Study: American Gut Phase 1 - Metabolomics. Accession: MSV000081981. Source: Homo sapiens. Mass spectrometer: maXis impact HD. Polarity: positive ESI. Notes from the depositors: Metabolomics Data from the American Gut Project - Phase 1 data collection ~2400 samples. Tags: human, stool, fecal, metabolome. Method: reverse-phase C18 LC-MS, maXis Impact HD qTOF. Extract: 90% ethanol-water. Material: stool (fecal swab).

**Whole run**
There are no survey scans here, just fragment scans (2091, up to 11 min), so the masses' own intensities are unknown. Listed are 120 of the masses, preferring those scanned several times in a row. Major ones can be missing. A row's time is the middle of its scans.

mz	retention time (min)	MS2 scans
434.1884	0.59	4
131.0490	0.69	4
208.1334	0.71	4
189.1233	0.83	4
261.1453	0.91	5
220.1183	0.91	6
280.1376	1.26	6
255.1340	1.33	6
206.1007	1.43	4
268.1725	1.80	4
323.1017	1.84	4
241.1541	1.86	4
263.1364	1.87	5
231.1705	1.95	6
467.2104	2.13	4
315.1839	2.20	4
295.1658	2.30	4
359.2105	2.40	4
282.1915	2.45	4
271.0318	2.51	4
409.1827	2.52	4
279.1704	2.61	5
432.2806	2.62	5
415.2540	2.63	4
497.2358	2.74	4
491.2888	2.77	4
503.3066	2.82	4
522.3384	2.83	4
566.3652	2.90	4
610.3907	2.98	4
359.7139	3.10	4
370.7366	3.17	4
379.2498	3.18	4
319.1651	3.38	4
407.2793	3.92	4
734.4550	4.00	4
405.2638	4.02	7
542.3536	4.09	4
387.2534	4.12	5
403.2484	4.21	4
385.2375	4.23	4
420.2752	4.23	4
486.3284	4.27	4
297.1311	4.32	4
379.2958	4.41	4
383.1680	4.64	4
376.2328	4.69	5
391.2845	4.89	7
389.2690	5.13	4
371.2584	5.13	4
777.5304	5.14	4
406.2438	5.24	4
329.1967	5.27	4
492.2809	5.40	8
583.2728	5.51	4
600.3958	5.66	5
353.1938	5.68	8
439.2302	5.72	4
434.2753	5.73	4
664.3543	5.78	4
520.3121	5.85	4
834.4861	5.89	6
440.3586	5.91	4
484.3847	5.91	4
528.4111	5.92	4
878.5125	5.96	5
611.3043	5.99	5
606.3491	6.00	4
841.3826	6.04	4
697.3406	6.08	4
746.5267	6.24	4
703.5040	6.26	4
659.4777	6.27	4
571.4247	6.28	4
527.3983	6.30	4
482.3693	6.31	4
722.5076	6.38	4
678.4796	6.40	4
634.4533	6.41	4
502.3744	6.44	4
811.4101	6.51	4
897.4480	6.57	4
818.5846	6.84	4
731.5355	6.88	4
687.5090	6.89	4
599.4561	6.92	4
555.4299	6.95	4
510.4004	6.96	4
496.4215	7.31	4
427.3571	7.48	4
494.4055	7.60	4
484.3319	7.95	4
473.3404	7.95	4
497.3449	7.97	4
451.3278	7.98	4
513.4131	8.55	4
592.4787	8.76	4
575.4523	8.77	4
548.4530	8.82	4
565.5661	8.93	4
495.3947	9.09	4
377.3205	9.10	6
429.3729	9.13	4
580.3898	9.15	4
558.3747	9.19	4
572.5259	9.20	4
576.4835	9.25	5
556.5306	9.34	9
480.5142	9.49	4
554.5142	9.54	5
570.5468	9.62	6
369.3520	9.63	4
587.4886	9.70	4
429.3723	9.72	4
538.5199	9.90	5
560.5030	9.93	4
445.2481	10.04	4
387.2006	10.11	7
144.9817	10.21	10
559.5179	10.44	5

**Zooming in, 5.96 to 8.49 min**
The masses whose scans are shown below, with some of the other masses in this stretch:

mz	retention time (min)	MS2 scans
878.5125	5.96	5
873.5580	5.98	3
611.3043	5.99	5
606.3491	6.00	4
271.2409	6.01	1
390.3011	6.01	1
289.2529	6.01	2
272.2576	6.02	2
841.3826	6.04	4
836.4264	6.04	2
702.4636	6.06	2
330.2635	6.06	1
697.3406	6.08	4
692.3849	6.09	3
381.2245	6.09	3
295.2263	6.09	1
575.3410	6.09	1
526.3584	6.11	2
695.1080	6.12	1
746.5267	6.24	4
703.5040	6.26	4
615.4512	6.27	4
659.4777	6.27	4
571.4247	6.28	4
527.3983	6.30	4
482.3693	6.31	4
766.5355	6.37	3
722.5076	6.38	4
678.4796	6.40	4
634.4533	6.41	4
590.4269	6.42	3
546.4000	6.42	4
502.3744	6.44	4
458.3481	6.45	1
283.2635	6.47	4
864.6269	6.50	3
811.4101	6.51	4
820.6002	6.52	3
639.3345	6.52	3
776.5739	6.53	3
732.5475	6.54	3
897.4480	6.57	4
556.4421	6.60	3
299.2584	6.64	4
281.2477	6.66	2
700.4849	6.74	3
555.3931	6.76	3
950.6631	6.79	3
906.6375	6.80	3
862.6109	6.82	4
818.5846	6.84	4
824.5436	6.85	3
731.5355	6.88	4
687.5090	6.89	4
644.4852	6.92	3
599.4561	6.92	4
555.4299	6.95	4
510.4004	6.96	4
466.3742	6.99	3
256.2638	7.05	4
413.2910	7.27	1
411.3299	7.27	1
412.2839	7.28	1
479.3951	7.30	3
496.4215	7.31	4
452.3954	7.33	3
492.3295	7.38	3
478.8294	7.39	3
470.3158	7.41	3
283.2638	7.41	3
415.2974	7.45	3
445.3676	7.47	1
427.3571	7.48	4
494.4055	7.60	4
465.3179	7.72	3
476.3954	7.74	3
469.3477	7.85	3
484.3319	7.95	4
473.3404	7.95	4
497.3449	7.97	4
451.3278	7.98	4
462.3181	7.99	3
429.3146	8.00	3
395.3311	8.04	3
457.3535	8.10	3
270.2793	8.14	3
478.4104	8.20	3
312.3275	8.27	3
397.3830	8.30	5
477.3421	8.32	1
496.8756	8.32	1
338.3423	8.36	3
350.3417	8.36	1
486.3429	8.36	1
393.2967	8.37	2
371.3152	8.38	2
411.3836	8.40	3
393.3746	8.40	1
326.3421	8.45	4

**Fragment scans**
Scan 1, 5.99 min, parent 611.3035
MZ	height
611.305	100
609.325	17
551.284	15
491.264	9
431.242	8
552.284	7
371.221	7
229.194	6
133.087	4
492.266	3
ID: Best ion formula, uncertain: C29H48NaO12+. This scan alone may not settle the call.

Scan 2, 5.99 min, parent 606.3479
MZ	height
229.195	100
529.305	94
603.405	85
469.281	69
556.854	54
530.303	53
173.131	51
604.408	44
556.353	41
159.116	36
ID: Best ion formula, uncertain: C29H52NO12+. This scan alone may not settle the call.

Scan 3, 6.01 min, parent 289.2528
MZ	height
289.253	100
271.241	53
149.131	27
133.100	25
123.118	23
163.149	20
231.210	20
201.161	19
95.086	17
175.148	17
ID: Ion formula C20H33O+; adduct and structure open.
Fragment ions: 289.253: C20H33O+ precursor; 271.241: C20H31+; 231.210: C17H27+; 175.148: C13H19+; 149.131: C11H17+; 95.086: C7H11+

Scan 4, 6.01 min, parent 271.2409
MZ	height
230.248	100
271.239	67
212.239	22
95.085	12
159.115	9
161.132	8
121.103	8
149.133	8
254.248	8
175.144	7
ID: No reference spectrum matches. Formula: undetermined. Fragments with one fitting formula: 161.132 C12H17+, 149.133 C11H17+, 95.085 C7H11+.

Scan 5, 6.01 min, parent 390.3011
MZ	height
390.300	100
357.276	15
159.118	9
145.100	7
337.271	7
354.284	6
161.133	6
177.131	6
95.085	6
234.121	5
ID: Best ion formula, uncertain: C24H40NO3+.

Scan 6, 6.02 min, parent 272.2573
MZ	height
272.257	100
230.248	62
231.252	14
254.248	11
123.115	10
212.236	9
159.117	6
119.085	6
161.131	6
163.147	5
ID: Best ion formula, uncertain: C16H34NO2+.
Fragment ions: 272.257: C16H34NO2+ precursor; 254.248: C16H32NO+; 230.248: C14H32NO+; 212.236: C14H30N+; 119.085: C9H11+

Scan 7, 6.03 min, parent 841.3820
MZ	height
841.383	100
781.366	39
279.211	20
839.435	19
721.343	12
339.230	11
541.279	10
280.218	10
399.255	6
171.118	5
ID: Best ion formula, uncertain: C39H62NaO18+. Another ion of the same compound would help confirm this.
Fragment ions: 841.383: C39H62NaO18+ precursor; 781.366: C39H57O16+; 399.255: C25H35O4+; 280.218: C21H28+•; 279.211: C21H27+

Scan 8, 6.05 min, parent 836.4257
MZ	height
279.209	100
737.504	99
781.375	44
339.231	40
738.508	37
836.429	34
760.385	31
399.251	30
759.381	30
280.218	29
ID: Best ion formula, uncertain: C39H66NO18+. This scan alone may not settle the call.
Fragment ions: 836.429: C39H66NO18+ precursor; 781.375: C35H59NO18+•; 760.385: C37H60O16+•; 759.381: C37H59O16+; 399.251: C25H35O4+; 339.231: C23H31O2+; 280.218: C21H28+•; 279.209: C21H27+

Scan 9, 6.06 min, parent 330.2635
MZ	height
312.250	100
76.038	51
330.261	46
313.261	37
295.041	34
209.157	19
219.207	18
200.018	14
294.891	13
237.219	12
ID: Ion formula C18H36NO4+; adduct and structure open.

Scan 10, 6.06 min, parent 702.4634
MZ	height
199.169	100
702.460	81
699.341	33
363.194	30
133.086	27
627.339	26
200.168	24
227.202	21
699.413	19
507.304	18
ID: Best ion formula, uncertain: C33H68NO14+.

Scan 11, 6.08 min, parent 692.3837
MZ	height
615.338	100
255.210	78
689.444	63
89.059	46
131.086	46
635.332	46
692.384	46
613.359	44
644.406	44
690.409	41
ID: Best ion formula, uncertain: C33H58NO14+. This scan alone may not settle the call.
Fragment ions: 692.384: C33H58NO14+ precursor; 615.338: C31H51O12+; 613.359: C32H53O11+; 255.210: C19H27+; 131.086: C10H11+; 89.059: C4H9O2+

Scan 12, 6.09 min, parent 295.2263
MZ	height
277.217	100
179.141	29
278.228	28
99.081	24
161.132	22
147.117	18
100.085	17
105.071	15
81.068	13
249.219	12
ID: Ion formula C18H31O3+; adduct and structure open.
Fragment ions: 277.217: C18H29O2+; 161.132: C12H17+; 147.117: C11H15+; 99.081: C6H11O+

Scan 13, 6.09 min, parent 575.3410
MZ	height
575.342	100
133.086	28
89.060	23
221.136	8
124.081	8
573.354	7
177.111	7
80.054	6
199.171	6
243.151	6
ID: Best ion formula, uncertain: C29H51O11+.

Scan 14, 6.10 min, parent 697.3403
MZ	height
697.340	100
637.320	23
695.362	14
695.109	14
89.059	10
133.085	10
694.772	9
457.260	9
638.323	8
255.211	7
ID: Best ion formula, uncertain: C33H54NaO14+. This scan alone may not settle the call.
Fragment ions: 697.340: C33H54NaO14+ precursor; 255.211: C19H27+; 89.059: C4H9O2+

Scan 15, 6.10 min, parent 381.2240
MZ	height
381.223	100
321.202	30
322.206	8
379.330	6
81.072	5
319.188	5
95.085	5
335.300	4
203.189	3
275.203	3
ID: Best ion formula, uncertain: C19H34NaO6+.

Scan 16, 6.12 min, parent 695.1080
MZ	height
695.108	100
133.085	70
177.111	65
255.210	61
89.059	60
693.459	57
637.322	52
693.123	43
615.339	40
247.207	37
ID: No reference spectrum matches. Formula: undetermined. Fragments with one fitting formula: 89.059 C4H9O2+. Often a marker: 89.059 (polyethylene glycol unit); isomers are possible.

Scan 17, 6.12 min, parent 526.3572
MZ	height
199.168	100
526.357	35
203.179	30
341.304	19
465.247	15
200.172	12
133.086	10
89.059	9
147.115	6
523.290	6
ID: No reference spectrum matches. Formula: undetermined. Fragments with one fitting formula: 89.059 C4H9O2+.

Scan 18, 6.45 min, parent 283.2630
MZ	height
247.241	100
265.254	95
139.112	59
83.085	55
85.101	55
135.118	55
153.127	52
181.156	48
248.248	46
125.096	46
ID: Ion formula C18H35O2+; adduct and structure open.
Fragment ions: 247.241: C18H31+; 153.127: C10H17O+; 139.112: C9H15O+; 125.096: C8H13O+; 85.101: C6H13+; 83.085: C6H11+

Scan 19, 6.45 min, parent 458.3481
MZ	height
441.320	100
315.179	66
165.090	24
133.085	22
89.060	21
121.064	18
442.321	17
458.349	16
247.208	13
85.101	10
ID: C25H48NO6+; most likely C25H44O6 as [M+NH4]+. No structure assigned. Class: Benzene and substituted derivatives.
Chance of each structure for C25H44O6 [M+NH4]+: 50% CCCCCCC(C)(C)c1ccc(OCCOCCOCCOCCOCCO)cc1; 6% CCCCCCCCCc1ccc(OCCOCCOCCOCCOCCO)cc1; 4% CCC(C)CCC(CC)c1ccc(OCCOCCOCCOCCOCCO)cc1; 4% CCCCCC(C)(CC)c1ccc(OCCOCCOCCOCCOCCO)cc1; 36% not listed
Fragment ions: 458.349: C25H48NO6+ precursor; 441.320: C25H45O6+; 315.179: C16H27O6+; 165.090: C10H13O2+; 121.064: C8H9O+; 85.101: C6H13+

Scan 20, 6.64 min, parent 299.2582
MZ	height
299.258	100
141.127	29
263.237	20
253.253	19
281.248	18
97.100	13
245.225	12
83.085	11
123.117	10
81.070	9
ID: Ion formula C18H35O3+; adduct and structure open. Class: Fatty Acyls.
Fragment ions: 299.258: C18H35O3+ precursor; 281.248: C18H33O2+; 263.237: C18H31O+; 253.253: C17H33O+; 245.225: C18H29+; 141.127: C9H17O+; 123.117: C9H15+; 97.100: C7H13+; 83.085: C6H11+; 81.070: C6H9+

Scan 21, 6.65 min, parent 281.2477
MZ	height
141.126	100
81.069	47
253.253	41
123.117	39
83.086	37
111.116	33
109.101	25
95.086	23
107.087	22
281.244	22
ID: Ion formula C18H33O2+; adduct and structure open.
Fragment ions: 281.244: C18H33O2+ precursor; 253.253: C17H33O+; 141.126: C9H17O+; 123.117: C9H15+; 111.116: C8H15+; 109.101: C8H13+; 95.086: C7H11+; 83.086: C6H11+; 81.069: C6H9+

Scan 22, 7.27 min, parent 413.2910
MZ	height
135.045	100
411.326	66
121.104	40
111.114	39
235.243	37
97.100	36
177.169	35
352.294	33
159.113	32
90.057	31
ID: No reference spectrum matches. Formula: undetermined. Fragments with one fitting formula: 97.100 C7H13+.

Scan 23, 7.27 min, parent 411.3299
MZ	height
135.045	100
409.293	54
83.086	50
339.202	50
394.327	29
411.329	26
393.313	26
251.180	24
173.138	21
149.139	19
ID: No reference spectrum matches. Formula: undetermined. Fragments with one fitting formula: 149.139 C5H17N4O+, 83.086 C6H11+.

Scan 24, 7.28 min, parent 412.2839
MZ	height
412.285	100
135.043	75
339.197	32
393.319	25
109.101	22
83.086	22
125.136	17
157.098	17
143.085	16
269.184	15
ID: [M+H]+ of C26H37NO3; a weak lead is Brachystamide b, CC(C)CNC(=O)C=CC=CCCCCCCCCC=Cc1ccc2c(c1)OCO2 or something close to it.

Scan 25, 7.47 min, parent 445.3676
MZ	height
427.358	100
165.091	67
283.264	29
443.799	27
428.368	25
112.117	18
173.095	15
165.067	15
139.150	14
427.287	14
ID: Ion formula C29H49O3+; adduct and structure open.
Fragment ions: 427.358: C29H47O2+; 283.264: C18H35O2+; 165.091: C10H13O2+

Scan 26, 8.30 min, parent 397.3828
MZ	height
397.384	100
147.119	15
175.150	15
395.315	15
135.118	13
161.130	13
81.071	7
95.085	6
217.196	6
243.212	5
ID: Ion formula C29H49+; adduct and structure open.

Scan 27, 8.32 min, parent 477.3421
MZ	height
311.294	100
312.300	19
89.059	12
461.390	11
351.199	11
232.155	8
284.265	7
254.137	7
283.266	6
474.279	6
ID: Best ion formula, uncertain: C25H49O8+.
Chance of each structure for C25H48O8 [M+H]+: 7% CCCCCCC(CCCCCCCCCCC(=O)OC)OC1OC(CO)C(O)C(O)C1O; 4% bis[2-(2-butoxyethoxy)ethyl] nonanedioate, CCCCOCCOCCOC(=O)CCCCCCCC(=O)OCCOCCOCCCC; 89% not listed
Fragment ions: 351.199: C16H31O8+; 311.294: C20H39O2+; 89.059: C4H9O2+

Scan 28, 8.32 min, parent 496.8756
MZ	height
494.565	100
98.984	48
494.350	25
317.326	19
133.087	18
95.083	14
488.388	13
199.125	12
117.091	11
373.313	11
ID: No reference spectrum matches. Formula: undetermined. Fragments with one fitting formula: 117.091 C6H13O2+.

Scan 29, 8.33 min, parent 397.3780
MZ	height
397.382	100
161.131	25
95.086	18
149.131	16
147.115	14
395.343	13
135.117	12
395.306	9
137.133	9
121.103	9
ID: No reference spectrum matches. Formula: undetermined. Fragments with one fitting formula: 161.131 C12H17+, 137.133 C10H17+, 135.117 C10H15+, 95.086 C7H11+.

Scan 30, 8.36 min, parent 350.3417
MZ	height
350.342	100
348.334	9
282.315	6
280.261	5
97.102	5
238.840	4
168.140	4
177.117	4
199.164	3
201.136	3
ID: Best ion formula, uncertain: C23H44NO+. This scan alone may not settle the call.

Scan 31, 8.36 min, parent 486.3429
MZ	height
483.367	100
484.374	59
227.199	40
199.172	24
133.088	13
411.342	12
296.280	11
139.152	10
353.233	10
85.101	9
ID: Best ion formula, uncertain: C26H48NO7+. Much of the strong signal is not assigned to this ion.

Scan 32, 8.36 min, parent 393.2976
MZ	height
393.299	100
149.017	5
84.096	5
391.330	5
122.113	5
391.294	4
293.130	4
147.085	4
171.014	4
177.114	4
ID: Best ion formula, uncertain: C24H41O4+. This scan alone may not settle the call.

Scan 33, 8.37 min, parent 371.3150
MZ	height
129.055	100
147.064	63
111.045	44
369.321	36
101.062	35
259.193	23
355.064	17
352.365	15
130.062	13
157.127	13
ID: Ion formula C22H43O4+; adduct and structure open. This scan alone may not settle the call.

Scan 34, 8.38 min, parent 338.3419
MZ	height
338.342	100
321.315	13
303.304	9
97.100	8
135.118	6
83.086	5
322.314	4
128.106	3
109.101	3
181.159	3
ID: Probably FA 22:1 amide, C22H43NO, as [M+H]+.
Fragment ions: 338.342: C22H44NO+ precursor; 321.315: C22H41O+; 303.304: C22H39+; 181.159: C12H21O+; 128.106: C7H14NO+; 109.101: C8H13+; 97.100: C7H13+; 83.086: C6H11+

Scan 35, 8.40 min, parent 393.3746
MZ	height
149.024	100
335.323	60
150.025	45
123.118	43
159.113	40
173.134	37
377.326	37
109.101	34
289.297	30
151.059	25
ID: Best ion formula, uncertain: C26H49O2+. This scan alone may not settle the call.

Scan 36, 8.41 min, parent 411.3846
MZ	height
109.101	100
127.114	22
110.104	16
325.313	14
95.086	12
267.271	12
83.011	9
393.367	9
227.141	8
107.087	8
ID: Best ion formula, uncertain: C26H51O3+.
Chance of each structure for C26H50O3 [M+H]+: 6% 4-(oxolan-2-yl)butan-2-yl octadecanoate, CCCCCCCCCCCCCCCCCC(=O)OC(C)CCC1CCCO1; 4% octyl (Z,12R)-12-hydroxyoctadec-9-enoate, CCCCCCCCOC(=O)CCCCCCCC=CCC(O)CCCCCC; 90% not listed
Fragment ions: 109.101: C8H13+; 95.086: C7H11+

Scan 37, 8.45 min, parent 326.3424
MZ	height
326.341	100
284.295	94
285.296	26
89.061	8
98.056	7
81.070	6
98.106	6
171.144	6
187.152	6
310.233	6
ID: Best ion formula, uncertain: C21H44NO+.
Chance of each structure for C21H43NO [M+H]+: 13% N-propan-2-yloctadecanamide, CCCCCCCCCCCCCCCCCC(=O)NC(C)C; 4% 16-methyl-N-propan-2-ylheptadecanamide, CC(C)CCCCCCCCCCCCCCC(=O)NC(C)C; 83% not listed
Fragment ions: 326.341: C21H44NO+ precursor; 284.295: C18H38NO+; 81.070: C6H9+

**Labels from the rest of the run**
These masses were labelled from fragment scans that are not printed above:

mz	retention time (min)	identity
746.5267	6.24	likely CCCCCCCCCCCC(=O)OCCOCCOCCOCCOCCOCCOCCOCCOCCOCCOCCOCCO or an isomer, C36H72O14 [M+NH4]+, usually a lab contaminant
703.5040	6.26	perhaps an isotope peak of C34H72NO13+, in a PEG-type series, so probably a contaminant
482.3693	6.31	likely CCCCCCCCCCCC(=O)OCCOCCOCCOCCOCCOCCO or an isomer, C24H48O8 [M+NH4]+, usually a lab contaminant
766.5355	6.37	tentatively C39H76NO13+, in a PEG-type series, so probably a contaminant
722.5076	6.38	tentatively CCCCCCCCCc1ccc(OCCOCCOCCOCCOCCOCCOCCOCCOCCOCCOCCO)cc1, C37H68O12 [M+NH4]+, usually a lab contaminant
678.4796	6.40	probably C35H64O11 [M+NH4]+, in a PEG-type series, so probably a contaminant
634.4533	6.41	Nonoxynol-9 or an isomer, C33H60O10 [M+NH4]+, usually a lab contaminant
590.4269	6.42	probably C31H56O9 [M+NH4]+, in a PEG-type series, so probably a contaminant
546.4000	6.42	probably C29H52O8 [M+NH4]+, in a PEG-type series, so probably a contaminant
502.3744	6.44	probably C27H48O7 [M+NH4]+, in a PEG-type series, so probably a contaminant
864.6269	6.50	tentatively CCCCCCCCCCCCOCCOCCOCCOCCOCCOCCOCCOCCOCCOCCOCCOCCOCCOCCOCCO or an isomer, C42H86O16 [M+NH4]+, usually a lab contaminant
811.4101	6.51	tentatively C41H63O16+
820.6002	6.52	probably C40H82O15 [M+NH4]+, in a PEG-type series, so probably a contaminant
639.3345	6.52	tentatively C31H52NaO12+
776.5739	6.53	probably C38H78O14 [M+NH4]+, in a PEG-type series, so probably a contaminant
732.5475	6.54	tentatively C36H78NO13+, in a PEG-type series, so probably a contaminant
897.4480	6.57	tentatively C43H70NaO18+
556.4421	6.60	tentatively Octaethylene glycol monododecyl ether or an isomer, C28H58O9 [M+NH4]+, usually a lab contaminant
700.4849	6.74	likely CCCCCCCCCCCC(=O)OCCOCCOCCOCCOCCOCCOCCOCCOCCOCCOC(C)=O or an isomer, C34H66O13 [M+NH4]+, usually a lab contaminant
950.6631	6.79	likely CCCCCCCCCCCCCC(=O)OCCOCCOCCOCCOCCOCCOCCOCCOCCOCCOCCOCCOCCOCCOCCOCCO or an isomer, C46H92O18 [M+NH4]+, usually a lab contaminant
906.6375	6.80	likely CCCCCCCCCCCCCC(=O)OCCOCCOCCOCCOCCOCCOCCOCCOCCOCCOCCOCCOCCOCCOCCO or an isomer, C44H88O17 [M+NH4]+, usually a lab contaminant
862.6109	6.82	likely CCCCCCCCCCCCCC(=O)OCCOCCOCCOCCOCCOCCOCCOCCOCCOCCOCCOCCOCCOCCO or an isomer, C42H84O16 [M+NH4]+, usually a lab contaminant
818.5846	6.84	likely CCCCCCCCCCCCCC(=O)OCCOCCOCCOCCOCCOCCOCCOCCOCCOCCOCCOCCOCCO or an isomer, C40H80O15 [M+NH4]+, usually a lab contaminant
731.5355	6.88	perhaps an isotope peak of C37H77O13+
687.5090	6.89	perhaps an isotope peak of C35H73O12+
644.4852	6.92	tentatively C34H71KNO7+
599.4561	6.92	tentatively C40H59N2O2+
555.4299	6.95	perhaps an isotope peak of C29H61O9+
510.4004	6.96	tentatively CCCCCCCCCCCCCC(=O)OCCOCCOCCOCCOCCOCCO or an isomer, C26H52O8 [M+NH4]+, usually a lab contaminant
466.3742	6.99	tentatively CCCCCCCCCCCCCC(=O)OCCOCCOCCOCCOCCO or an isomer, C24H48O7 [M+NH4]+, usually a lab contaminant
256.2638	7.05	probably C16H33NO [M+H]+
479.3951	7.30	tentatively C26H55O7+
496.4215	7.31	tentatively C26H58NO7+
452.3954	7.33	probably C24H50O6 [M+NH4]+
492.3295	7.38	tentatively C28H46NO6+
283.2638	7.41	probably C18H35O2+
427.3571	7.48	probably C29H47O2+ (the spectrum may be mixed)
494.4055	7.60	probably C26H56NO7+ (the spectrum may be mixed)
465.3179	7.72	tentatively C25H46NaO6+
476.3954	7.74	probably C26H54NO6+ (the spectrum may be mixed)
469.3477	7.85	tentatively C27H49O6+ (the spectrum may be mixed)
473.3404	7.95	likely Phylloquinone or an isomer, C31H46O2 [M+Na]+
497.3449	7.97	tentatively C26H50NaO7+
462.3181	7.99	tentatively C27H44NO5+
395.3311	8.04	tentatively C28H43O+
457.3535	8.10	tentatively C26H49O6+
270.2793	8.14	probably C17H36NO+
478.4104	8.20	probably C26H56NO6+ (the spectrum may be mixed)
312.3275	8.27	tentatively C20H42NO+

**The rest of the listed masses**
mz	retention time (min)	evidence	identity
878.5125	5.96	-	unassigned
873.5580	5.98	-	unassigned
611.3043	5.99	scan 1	tentatively C29H48NaO12+
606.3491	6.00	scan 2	tentatively C29H52NO12+
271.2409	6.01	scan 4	unassigned
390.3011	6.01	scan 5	tentatively C24H40NO3+
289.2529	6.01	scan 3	C20H33O+
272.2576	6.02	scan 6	tentatively C16H34NO2+
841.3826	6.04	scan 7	tentatively C39H62NaO18+
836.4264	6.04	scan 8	tentatively C39H66NO18+
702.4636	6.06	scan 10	tentatively C33H68NO14+
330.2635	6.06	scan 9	probably C18H36NO4+
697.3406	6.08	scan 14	tentatively C33H54NaO14+
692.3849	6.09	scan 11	tentatively C33H58NO14+
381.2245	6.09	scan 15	tentatively C19H34NaO6+
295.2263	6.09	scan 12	C18H31O3+
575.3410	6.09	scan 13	tentatively C29H51O11+
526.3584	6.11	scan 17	unassigned
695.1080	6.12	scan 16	unassigned
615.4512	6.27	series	probably a PEG-type polymer or detergent, in a series 44.026 Da apart in neutral mass
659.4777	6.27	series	probably a PEG-type polymer or detergent, in a series 44.026 Da apart in neutral mass
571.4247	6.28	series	probably a PEG-type polymer or detergent, in a series 44.026 Da apart in neutral mass
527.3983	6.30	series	probably a PEG-type polymer or detergent, in a series 44.026 Da apart in neutral mass
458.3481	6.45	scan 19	probably C25H44O6 [M+NH4]+, in a PEG-type series, so probably a contaminant
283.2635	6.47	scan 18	C18H35O2+
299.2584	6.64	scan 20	C18H35O3+
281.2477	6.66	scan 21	C18H33O2+
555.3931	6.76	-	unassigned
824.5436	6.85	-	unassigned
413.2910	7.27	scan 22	unassigned
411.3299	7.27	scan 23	unassigned
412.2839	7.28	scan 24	tentatively Brachystamide b or an isomer, C26H37NO3 [M+H]+
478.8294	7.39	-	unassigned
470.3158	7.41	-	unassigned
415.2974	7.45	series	probably a PEG-type polymer or detergent, in a series 44.026 Da apart in neutral mass
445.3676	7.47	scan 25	C29H49O3+
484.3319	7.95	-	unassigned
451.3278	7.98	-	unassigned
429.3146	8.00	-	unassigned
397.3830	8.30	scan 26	probably C29H49+
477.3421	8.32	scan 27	tentatively C25H49O8+
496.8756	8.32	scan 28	unassigned
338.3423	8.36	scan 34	likely FA 22:1 amide, C22H43NO [M+H]+, usually a lab contaminant
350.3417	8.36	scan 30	tentatively C23H44NO+
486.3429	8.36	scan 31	tentatively C26H48NO7+ (the spectrum may be mixed)
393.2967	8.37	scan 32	tentatively C24H41O4+
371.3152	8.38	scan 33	probably C22H43O4+
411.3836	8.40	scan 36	tentatively C26H51O3+
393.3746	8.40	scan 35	tentatively C26H49O2+
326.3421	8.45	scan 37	tentatively C21H44NO+